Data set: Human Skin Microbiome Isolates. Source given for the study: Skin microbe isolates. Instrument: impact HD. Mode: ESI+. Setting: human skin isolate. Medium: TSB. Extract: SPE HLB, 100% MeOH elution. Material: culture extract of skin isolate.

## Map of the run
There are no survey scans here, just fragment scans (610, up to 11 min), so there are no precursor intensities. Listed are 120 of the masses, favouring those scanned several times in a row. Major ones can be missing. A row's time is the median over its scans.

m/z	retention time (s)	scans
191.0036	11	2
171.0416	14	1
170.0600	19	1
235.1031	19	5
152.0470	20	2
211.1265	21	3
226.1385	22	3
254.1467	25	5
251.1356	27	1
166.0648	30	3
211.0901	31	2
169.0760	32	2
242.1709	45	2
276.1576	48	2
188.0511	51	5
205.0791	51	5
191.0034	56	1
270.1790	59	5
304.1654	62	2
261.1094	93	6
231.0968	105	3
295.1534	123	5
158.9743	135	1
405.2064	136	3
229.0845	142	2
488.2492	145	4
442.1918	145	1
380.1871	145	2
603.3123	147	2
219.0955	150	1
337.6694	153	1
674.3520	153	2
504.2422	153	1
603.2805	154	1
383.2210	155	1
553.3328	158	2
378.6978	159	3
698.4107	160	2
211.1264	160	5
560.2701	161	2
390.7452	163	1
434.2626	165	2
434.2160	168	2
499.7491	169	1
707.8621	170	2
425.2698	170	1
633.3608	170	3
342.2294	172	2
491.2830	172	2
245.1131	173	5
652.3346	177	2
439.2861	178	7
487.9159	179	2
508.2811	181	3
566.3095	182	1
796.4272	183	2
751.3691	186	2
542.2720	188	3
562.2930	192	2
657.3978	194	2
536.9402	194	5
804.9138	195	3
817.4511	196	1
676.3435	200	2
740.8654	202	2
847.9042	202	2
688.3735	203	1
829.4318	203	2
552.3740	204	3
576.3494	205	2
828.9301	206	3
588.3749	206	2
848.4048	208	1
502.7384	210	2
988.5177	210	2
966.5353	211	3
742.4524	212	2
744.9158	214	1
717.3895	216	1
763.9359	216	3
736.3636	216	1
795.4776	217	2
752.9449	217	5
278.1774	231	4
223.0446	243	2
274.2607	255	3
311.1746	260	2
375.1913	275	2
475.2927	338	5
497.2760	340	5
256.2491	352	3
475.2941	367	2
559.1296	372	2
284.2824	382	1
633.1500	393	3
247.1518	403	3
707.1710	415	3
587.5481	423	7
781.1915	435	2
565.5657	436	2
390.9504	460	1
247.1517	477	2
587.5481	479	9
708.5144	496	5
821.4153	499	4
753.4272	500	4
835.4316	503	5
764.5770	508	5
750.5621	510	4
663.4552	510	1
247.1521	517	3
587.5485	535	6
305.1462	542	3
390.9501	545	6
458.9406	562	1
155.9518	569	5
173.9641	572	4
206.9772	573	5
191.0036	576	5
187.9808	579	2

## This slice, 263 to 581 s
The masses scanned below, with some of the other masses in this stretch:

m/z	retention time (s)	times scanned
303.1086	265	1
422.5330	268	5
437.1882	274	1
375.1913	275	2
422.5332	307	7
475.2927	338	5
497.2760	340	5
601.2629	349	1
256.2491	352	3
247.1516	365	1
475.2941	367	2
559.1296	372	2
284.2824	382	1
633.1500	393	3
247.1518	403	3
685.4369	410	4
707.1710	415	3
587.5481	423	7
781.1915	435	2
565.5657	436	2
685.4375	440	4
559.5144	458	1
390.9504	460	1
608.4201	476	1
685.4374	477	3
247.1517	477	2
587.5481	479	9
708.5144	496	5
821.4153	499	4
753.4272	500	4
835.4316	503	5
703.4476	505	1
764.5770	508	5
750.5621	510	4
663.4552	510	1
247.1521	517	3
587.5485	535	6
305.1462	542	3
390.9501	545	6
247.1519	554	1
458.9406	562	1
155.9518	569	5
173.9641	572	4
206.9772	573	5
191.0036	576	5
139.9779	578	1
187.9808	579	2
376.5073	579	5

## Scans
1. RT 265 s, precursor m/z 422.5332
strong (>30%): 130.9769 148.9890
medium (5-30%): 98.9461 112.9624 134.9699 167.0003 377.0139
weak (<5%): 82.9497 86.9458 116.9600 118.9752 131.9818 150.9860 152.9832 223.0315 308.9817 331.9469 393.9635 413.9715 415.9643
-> Reads as inorganic or metal-containing ion.

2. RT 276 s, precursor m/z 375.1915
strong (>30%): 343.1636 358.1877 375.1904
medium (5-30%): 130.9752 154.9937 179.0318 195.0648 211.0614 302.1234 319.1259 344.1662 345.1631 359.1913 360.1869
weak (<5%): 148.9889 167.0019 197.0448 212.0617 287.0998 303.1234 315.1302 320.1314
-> Tentative composition C20H27N2O5+. Another ion of the same compound would help confirm this.

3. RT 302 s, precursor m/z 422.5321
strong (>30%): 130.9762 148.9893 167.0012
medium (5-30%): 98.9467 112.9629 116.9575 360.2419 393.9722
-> Reads as inorganic or metal-containing ion.

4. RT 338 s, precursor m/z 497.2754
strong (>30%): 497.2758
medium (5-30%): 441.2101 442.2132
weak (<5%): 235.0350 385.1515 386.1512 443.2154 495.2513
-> Tentative composition C26H34N8NaO+. This scan alone may not settle the call.

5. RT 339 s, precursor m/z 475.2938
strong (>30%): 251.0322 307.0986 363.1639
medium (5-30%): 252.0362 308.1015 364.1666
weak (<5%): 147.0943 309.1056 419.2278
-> Tentative composition C26H35N8O+. Another ion of the same compound would help confirm this. Much of the strong signal is not assigned to this ion.

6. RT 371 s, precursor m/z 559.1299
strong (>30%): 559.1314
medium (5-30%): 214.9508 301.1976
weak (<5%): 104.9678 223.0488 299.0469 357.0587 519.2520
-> Tentative composition C26H25ClN6NaO3S+. This scan alone may not settle the call.
Peak formulas, by exact mass: 559.1314: precursor; 357.0587: C22H13O3S+
Ranked candidates for C26H25ClN6O3S [M+Na]+: N#CCCN(C1CCCC1)S(=O)(=O)c1ccc(Nc2ncc3c(n2)-c2ccc(Cl)cc2NC(=O)C3)cc1: 0.08; [C-]#[N+]CCN(C1CCCC1)S(=O)(=O)c1ccc(Nc2ncc3c(n2)-c2ccc(Cl)cc2NC(=O)C3)cc1: 0.03; other: 0.89

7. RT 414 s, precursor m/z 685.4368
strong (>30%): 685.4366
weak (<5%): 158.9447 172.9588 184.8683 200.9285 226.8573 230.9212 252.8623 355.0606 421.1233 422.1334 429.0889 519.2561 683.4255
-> Ion formula C42H63NaO4P+; adduct and structure open. Another ion of the same compound would help confirm this.

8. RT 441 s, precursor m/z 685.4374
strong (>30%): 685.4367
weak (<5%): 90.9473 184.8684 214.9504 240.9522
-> Tentative composition C37H67O7P2+. This scan alone may not settle the call.

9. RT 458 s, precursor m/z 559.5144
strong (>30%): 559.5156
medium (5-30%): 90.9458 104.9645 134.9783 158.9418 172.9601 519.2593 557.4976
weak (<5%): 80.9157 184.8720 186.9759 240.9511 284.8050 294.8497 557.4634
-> Reads as inorganic or metal-containing ion.

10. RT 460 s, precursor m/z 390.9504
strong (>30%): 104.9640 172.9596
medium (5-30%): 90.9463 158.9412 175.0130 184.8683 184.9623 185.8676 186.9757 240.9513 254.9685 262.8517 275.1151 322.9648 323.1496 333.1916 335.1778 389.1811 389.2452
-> Reads as inorganic or metal-containing ion.

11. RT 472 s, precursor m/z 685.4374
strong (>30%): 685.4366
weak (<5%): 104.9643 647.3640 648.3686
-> Ion formula C42H63NaO4P+; adduct and structure open. Another ion of the same compound would help confirm this.

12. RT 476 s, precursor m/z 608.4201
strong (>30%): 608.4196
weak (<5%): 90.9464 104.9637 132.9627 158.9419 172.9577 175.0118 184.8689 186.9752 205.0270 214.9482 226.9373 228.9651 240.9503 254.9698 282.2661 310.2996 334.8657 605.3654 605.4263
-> Tentative composition C31H64NO6P2+. This scan alone may not settle the call.

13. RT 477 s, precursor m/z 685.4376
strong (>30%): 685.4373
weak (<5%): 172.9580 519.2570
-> Ion formula C42H63NaO4P+; adduct and structure open. Another ion of the same compound would help confirm this.

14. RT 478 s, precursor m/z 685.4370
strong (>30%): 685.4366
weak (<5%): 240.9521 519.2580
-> Ion formula C42H63NaO4P+; adduct and structure open. Another ion of the same compound would help confirm this.

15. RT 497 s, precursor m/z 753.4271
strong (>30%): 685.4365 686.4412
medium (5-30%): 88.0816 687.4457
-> Tentative formulas, best first: C40H67O9P2+, score 0.12.

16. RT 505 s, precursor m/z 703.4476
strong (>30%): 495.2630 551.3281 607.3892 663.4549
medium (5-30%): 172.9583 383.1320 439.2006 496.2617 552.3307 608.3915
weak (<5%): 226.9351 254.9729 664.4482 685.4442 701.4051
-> Tentative composition C42H65NaO5P+.
Peak formulas, by exact mass: 663.4549: C42H64O4P+ (HNaO lost); 551.3281: C34H48O4P+; 495.2630: C28H41NaO4P+; 439.2006: C24H33NaO4P+

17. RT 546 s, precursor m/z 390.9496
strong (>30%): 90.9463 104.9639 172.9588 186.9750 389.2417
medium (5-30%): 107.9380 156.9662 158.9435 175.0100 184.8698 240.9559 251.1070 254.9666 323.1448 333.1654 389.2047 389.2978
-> Reads as inorganic or metal-containing ion.

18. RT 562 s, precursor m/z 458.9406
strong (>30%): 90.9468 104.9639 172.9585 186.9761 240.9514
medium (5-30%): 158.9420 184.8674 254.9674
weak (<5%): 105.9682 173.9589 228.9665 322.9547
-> Reads as inorganic or metal-containing ion.

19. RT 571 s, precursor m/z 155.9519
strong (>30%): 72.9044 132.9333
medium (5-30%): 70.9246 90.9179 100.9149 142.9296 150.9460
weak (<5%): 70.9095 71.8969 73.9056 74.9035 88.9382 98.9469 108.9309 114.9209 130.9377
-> Reads as inorganic or metal-containing ion.

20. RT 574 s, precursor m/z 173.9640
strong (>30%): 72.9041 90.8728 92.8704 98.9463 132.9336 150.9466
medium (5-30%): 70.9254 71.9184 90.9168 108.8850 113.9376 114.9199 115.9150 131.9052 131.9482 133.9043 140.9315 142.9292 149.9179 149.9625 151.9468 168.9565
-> Reads as inorganic or metal-containing ion.

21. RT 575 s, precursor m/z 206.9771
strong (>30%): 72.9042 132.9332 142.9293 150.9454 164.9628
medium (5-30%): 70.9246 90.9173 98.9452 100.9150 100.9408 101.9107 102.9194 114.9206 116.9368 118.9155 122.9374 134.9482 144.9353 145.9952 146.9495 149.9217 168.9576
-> Reads as inorganic or metal-containing ion.

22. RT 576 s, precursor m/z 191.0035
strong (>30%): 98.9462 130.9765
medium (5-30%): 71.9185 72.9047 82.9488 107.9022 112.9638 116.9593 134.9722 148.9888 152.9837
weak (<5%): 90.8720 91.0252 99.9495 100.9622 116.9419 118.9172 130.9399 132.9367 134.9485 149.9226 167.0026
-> Reads as inorganic or metal-containing ion.

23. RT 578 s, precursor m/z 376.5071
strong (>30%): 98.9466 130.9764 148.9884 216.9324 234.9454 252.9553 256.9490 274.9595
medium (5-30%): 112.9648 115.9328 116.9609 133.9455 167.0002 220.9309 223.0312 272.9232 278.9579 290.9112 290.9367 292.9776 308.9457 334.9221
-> Reads as inorganic or metal-containing ion.

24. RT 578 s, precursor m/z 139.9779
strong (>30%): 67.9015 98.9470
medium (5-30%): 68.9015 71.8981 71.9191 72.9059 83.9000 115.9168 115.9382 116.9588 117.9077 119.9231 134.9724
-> Reads as inorganic or metal-containing ion.

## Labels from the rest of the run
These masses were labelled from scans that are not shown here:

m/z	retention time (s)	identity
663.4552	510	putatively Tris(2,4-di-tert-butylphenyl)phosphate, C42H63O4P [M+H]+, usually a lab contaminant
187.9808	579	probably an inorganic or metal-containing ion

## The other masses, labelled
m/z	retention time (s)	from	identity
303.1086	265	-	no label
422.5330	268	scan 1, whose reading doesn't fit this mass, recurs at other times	no label (perhaps background, or a peak's tail)
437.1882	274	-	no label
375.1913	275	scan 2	tentatively C20H27N2O5+
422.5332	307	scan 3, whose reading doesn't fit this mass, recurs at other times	no label (perhaps background, or a peak's tail)
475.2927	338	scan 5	tentatively C26H35N8O+ (the spectrum may be mixed)
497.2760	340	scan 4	tentatively C26H34N8NaO+
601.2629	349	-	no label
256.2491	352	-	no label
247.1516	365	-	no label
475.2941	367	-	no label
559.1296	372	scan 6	tentatively C26H25ClN6NaO3S+
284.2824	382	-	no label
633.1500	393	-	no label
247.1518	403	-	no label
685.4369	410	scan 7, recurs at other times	probably C42H63NaO4P+ (perhaps background, or a peak's tail)
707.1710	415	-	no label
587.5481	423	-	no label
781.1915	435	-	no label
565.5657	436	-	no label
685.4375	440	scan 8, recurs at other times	tentatively C37H67O7P2+ (perhaps background, or a peak's tail)
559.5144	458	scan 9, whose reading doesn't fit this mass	no label
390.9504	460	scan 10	probably an inorganic or metal-containing ion
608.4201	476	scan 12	tentatively C31H64NO6P2+
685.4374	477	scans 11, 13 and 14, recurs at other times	probably C42H63NaO4P+ (perhaps background, or a peak's tail)
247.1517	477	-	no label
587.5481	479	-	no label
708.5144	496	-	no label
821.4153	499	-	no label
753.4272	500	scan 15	no label
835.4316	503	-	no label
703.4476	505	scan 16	tentatively C42H65NaO5P+
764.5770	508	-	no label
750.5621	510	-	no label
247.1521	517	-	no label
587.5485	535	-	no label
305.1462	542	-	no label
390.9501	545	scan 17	probably an inorganic or metal-containing ion
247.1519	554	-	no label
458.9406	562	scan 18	probably an inorganic or metal-containing ion
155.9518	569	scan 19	probably an inorganic or metal-containing ion
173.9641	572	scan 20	probably an inorganic or metal-containing ion
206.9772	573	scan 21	probably an inorganic or metal-containing ion
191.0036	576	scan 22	probably an inorganic or metal-containing ion
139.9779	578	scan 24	probably an inorganic or metal-containing ion
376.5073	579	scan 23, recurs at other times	probably an inorganic or metal-containing ion (perhaps background, or a peak's tail)